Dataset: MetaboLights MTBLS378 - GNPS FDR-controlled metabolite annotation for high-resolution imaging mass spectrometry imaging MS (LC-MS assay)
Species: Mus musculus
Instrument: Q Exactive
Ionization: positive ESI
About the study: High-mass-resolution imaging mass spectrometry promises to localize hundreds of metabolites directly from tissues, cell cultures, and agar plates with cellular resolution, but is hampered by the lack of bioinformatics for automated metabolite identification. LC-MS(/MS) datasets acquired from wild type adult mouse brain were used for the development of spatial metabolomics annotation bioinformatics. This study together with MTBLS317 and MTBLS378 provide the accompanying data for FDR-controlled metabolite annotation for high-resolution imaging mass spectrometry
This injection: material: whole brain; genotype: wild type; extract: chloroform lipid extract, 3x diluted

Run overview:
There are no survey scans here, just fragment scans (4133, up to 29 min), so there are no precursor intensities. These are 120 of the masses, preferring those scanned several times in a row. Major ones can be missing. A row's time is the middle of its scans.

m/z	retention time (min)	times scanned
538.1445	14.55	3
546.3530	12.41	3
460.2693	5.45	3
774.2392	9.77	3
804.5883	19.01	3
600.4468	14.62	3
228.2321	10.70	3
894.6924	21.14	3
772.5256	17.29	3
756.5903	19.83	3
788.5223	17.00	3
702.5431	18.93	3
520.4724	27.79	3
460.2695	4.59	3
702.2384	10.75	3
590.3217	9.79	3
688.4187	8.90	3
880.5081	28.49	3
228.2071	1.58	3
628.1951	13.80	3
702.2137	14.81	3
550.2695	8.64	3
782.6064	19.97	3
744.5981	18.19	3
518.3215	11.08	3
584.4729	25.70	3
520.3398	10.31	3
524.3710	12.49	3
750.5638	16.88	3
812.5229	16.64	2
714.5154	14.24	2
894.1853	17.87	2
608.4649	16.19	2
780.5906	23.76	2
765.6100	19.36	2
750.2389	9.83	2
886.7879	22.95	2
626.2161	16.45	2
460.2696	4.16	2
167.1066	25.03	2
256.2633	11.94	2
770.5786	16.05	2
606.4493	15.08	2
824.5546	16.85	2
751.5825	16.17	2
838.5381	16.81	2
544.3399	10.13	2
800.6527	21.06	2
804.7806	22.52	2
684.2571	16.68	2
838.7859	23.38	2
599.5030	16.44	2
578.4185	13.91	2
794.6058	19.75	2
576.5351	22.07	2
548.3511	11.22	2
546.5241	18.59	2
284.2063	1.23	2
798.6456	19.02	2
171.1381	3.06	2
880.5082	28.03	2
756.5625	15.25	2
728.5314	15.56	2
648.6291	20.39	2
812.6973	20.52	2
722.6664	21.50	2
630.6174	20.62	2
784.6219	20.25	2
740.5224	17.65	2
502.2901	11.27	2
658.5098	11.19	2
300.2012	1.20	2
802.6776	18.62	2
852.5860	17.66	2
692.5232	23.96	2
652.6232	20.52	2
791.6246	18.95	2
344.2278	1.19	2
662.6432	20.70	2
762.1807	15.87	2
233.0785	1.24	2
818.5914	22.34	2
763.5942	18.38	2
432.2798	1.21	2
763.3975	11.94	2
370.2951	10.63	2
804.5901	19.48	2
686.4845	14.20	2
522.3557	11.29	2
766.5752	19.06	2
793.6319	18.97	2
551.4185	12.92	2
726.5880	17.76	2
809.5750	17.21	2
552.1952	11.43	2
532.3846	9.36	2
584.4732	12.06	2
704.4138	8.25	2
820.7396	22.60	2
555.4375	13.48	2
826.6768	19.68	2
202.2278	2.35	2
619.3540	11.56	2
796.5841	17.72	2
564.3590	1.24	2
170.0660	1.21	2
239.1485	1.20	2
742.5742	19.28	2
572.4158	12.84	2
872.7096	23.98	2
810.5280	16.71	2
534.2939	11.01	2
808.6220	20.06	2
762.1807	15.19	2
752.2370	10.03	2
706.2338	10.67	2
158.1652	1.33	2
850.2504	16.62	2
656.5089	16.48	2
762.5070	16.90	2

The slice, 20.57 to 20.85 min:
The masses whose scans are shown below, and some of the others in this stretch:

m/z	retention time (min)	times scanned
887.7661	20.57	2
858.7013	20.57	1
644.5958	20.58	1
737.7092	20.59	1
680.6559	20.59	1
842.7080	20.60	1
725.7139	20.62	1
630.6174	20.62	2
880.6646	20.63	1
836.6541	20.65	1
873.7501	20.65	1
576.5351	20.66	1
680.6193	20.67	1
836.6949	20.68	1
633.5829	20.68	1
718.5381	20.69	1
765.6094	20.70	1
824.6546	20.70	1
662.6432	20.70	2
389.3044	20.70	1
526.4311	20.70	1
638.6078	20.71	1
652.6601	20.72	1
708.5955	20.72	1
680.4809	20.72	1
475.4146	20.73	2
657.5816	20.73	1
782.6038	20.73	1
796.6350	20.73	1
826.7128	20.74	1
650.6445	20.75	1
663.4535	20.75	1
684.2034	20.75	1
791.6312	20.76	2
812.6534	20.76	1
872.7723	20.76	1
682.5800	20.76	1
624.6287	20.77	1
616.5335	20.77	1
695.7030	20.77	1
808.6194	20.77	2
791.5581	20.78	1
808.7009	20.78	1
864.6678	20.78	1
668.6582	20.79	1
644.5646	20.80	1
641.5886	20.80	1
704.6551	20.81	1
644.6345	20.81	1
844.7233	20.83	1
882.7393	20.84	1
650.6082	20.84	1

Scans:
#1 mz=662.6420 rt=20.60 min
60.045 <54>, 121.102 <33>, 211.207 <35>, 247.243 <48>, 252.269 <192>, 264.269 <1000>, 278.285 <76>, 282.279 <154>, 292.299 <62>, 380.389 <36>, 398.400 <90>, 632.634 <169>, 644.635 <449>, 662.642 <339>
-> [M+H]+ of Cer 18:1;O2/25:1, C43H83NO3 (rule-based lipid annotation).
Fragment ions: 60.045 C2H6NO+; 247.243 C18H31+; 252.269 C17H34N+; 264.269 C18H34N+; 278.285 C19H36N+; 282.279 C18H36NO+; 292.299 C20H38N+; 398.400 C25H52NO2+; 632.634 C42H82NO2+; 644.635 C43H82NO2+; 662.642 precursor

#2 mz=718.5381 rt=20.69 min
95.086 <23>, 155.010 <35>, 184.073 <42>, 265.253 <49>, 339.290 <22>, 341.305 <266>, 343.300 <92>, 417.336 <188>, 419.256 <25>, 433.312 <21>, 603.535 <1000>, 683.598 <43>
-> Composition C39H77NO8P+; not identified further. (p = 0.98). Class: Glycerophospholipids.
Fragment ions: 265.253 C18H33O+; 341.305 C21H41O3+; 343.300 C24H39O+

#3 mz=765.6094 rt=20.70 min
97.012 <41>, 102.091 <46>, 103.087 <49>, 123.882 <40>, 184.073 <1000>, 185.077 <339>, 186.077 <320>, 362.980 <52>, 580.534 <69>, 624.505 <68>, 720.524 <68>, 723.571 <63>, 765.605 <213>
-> A weak lead: PC 33:0, C41H82NO8P, [M+NH4]+. (p = 0.53).
Fragment ions: 102.091 C5H12NO+; 103.087 C4H11N2O+; 765.605 precursor

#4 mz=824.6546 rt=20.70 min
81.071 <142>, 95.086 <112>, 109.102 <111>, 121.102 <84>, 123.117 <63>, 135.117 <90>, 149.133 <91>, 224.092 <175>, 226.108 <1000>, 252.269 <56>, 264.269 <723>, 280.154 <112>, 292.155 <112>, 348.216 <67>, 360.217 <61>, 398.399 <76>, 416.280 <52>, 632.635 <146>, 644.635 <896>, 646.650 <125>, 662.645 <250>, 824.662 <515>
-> Fragments with one fitting formula: 149.133 C11H17+, 135.117 C10H15+, 123.117 C9H15+, 121.102 C9H13+, 109.102 C8H13+, 95.086 C7H11+, 81.071 C6H9+.

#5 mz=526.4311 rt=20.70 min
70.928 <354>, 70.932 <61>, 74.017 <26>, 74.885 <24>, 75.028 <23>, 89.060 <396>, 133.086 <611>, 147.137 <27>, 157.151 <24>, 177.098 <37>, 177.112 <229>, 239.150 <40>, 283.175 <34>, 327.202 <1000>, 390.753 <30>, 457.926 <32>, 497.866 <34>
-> C27H60NO8+; most likely C27H56O8 as [M+NH4]+. No structure assigned. (p = 0.87). Class: Organooxygen compounds.
Fragment ions: 327.202 C14H31O8+

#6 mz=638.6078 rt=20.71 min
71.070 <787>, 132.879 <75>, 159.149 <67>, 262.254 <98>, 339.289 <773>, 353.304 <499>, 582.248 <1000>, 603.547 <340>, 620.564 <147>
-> Tentative composition C40H80NO4+.

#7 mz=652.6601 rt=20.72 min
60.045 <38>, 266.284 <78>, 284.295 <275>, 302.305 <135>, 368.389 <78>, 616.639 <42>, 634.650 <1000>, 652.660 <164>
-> C42H86NO3+; most likely C42H85NO3 as [M+H]+. No structure assigned. (p = 0.98). Class: Sphingolipids.
Fragment ions: 266.284 C18H36N+; 284.295 C18H38NO+; 302.305 C18H40NO2+; 368.389 C24H50NO+; 616.639 C42H82NO+; 634.650 C42H84NO2+; 652.660 precursor

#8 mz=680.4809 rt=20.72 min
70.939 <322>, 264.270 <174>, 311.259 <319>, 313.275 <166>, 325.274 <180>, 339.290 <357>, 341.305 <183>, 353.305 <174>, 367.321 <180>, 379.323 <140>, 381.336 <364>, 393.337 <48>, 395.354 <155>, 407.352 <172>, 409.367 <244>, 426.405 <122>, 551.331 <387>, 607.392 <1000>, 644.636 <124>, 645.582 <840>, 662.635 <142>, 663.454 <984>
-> Tentatively Tris(2,4-di-tert-butylphenyl)phosphate, CC(C)(C)c1ccc(OP(=O)(Oc2ccc(C(C)(C)C)cc2C(C)(C)C)Oc2ccc(C(C)(C)C)cc2C(C)(C)C)c(C(C)(C)C)c1 (C42H63O4P, [M+NH4]+).

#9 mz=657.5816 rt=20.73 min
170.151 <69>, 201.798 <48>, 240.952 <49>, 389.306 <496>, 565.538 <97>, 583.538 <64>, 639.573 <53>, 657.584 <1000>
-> Tentative composition C43H77O4+. (p = 0.72).
Fragment ions: 389.306 C25H41O3+; 639.573 C43H75O3+; 657.584 precursor

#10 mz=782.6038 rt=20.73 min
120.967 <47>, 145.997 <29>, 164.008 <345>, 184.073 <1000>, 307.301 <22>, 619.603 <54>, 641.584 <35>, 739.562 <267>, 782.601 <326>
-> Tentative composition C45H85NO7P+. A better scan would help confirm this. (p = 0.69).
Fragment ions: 619.603 C41H79O3+; 739.562 C43H80O7P+; 782.601 precursor

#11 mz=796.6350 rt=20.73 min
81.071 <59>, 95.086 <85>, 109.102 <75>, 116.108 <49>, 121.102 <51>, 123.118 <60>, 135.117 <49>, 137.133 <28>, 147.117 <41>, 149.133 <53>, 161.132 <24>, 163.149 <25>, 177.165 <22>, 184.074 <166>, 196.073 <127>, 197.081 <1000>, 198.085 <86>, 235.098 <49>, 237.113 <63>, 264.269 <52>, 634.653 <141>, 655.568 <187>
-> Fragments with one fitting formula: 123.118 C9H15+, 121.102 C9H13+, 109.102 C8H13+, 95.086 C7H11+.

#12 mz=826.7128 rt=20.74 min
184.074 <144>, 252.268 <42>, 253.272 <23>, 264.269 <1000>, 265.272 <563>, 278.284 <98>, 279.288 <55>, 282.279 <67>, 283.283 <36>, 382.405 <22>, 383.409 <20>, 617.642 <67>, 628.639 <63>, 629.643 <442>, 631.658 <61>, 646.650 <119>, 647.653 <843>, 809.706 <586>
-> HexCer 18:1;O2/25:0, C49H95NO8, [M+H]+; hexosylceramide by its class-specific fragments. Double-bond positions are not determined.
Fragment ions: 252.268 C17H34N+; 264.269 C18H34N+; 278.284 C19H36N+; 282.279 C18H36NO+; 628.639 C43H82NO+; 646.650 C43H84NO2+

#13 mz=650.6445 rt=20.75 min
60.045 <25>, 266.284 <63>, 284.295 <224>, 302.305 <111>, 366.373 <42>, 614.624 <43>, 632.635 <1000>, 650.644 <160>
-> Composition C42H84NO3+; not identified further. (p = 1.00). Class: Sphingolipids.
Fragment ions: 266.284 C18H36N+; 284.295 C18H38NO+; 302.305 C18H40NO2+; 366.373 C24H48NO+; 614.624 C42H80NO+; 632.635 C42H82NO2+; 650.644 precursor

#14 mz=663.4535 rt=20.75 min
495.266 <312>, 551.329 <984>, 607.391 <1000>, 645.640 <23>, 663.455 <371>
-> Likely Tris(2,4-di-tert-butylphenyl)phosphate, CC(C)(C)c1ccc(OP(=O)(Oc2ccc(C(C)(C)C)cc2C(C)(C)C)Oc2ccc(C(C)(C)C)cc2C(C)(C)C)c(C(C)(C)C)c1 (C42H63O4P, [M+H]+). (p = 0.78). Class: Organic phosphoric acids and derivatives.
Structure candidates for C42H63O4P [M+H]+, most likely first: Tris(2,4-di-tert-butylphenyl)phosphate, CC(C)(C)c1ccc(OP(=O)(Oc2ccc(C(C)(C)C)cc2C(C)(C)C)Oc2ccc(C(C)(C)C)cc2C(C)(C)C)c(C(C)(C)C)c1, p=0.78; not listed, p=0.22
Fragment ions: 495.266 C30H40O4P+; 551.329 C34H48O4P+; 607.391 C38H56O4P+; 663.455 precursor

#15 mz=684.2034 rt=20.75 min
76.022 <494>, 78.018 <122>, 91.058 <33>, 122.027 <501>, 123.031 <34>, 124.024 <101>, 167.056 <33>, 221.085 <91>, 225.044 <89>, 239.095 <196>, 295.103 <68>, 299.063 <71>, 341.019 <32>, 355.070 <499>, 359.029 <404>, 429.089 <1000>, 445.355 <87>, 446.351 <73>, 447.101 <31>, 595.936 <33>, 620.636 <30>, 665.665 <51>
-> Likely siloxane background ion. A better scan would help confirm this. (p = 0.93)

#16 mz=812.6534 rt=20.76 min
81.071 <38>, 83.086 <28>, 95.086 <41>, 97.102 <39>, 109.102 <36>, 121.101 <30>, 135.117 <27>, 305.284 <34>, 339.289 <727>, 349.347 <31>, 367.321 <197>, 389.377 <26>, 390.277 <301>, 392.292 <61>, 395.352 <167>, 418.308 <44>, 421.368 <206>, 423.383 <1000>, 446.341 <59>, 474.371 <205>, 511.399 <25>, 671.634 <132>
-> C47H91NO7P+; most likely C47H90NO7P as [M+H]+. No structure assigned. (p = 0.93). Class: Glycerophospholipids.
Fragment ions: 95.086 C7H11+; 339.289 C21H39O3+; 367.321 C23H43O3+; 390.277 C20H41NO4P+; 392.292 C20H43NO4P+; 395.352 C25H47O3+; 418.308 C22H45NO4P+; 421.368 C27H49O3+; 423.383 C27H51O3+; 474.371 C26H53NO4P+; 671.634 C45H83O3+

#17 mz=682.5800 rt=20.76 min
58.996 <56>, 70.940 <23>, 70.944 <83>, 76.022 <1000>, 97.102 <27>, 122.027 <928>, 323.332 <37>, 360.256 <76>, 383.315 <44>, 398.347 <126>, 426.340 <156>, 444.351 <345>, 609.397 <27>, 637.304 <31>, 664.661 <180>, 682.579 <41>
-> Tentative formulas, best first: C41H80NO4S+, score 0.11.

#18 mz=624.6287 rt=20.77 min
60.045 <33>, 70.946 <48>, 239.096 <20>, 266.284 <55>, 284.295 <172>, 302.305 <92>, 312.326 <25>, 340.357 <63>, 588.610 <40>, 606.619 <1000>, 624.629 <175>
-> C40H82NO3+; most likely C40H81NO3 as [M+H]+. No structure assigned. (p = 0.98). Class: Sphingolipids.
Fragment ions: 266.284 C18H36N+; 284.295 C18H38NO+; 302.305 C18H40NO2+; 340.357 C22H46NO+; 588.610 C40H78NO+; 606.619 C40H80NO2+; 624.629 precursor

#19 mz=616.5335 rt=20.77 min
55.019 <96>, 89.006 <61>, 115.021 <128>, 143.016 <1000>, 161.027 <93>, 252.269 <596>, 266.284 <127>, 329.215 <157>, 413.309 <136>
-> Tentative composition C36H74NO4S+. (p = 0.73).
Fragment ions: 55.019 C3H3O+; 89.006 C3H5OS+; 115.021 C5H7OS+; 143.016 C6H7O2S+; 161.027 C6H9O3S+; 252.269 C17H34N+; 266.284 C18H36N+; 329.215 C18H33O3S+

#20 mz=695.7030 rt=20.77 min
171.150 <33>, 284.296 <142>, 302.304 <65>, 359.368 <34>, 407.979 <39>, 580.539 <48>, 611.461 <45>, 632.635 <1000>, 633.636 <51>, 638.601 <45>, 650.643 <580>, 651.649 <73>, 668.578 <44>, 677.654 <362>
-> C44H91N2O3+; most likely C44H87NO3 as [M+NH4]+. No structure assigned. (p = 0.76).
Fragment ions: 284.296 C18H38NO+; 632.635 C42H82NO2+; 650.643 C42H84NO3+

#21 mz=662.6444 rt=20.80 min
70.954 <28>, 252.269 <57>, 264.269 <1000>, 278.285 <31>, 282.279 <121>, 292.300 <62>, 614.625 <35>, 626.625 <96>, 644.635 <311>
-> Cer 18:1;O2/25:1, C43H83NO3, [M+H]+; ceramide by its class-specific fragments.
Fragment ions: 252.269 C17H34N+; 264.269 C18H34N+; 282.279 C18H36NO+; 292.300 C20H38N+; 626.625 C43H80NO+; 644.635 C43H82NO2+

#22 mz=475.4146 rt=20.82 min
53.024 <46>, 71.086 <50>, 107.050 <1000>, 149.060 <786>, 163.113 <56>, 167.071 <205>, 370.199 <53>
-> [M+H]+ of C31H54O3; probably octadecyl 3-(3-tert-butyl-4-hydroxyphenyl)propanoate, CCCCCCCCCCCCCCCCCCOC(=O)CCc1ccc(O)c(C(C)(C)C)c1 or a near isomer. (p = 0.71). Class: Fatty Acyls.
Fragment ions: 71.086 C5H11+; 107.050 C7H7O+; 149.060 C9H9O2+; 163.113 C11H15O+; 167.071 C9H11O3+

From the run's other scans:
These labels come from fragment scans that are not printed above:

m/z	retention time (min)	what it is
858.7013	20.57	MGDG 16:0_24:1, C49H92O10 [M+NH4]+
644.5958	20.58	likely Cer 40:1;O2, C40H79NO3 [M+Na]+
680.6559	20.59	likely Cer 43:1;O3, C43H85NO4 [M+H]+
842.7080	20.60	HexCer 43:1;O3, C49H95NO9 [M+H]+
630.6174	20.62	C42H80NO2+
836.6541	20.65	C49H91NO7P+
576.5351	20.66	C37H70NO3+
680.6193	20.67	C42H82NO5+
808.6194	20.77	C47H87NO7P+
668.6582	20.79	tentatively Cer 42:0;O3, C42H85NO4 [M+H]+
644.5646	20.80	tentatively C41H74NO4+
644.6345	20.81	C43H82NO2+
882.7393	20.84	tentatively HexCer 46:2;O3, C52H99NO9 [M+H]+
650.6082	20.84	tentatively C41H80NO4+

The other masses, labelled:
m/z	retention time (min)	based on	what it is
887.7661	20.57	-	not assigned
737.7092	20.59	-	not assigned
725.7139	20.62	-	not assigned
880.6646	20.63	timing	probably [M+K]+ of the molecule that gives 842.7080 (HexCer 43:1;O3)
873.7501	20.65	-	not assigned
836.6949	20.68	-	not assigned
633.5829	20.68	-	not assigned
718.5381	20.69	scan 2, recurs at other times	C39H77NO8P+ (perhaps background, or a peak's tail)
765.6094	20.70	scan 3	tentatively PC 33:0, C41H82NO8P [M+NH4]+
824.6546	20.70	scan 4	not assigned
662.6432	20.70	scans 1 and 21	Cer 18:1;O2/25:1, C43H83NO3 [M+H]+
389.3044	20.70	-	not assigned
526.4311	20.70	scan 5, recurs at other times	probably C27H56O8 [M+NH4]+ (perhaps background, or a peak's tail)
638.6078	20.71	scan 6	tentatively C40H80NO4+
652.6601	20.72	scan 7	probably C42H85NO3 [M+H]+
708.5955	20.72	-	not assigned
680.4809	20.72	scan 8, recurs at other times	tentatively Tris(2,4-di-tert-butylphenyl)phosphate, C42H63O4P [M+NH4]+, usually a lab contaminant (perhaps background, or a peak's tail)
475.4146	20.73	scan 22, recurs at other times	likely octadecyl 3-(3-tert-butyl-4-hydroxyphenyl)propanoate or an isomer, C31H54O3 [M+H]+, usually a lab contaminant (perhaps background, or a peak's tail)
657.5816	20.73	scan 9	tentatively C43H77O4+
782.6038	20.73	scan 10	tentatively C45H85NO7P+
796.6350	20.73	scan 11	not assigned
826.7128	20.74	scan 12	HexCer 18:1;O2/25:0, C49H95NO8 [M+H]+
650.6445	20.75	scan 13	C42H84NO3+
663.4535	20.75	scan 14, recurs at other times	likely Tris(2,4-di-tert-butylphenyl)phosphate, C42H63O4P [M+H]+, usually a lab contaminant (perhaps background, or a peak's tail)
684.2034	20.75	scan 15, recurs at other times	probably a siloxane background ion (perhaps background, or a peak's tail)
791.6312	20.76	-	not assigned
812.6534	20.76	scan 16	probably C47H90NO7P [M+H]+
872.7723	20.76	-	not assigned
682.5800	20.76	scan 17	not assigned
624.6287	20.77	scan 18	probably C40H81NO3 [M+H]+
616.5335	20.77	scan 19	tentatively C36H74NO4S+
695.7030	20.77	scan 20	probably C44H87NO3 [M+NH4]+
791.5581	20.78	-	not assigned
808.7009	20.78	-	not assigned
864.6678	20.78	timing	probably [M+K]+ of the molecule that gives 826.7128 (HexCer 18:1;O2/25:0)
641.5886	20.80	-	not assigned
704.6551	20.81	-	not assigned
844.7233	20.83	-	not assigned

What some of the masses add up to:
- At 20.60 min, 2 masses probably come from one molecule, HexCer 43:1;O3 (C49H95NO9): 842.7080 [M+H]+ and 880.6646 [M+K]+.
- At 20.74 min, 2 masses probably come from one molecule, HexCer 18:1;O2/25:0 (C49H95NO8): 826.7128 [M+H]+ and 864.6678 [M+K]+.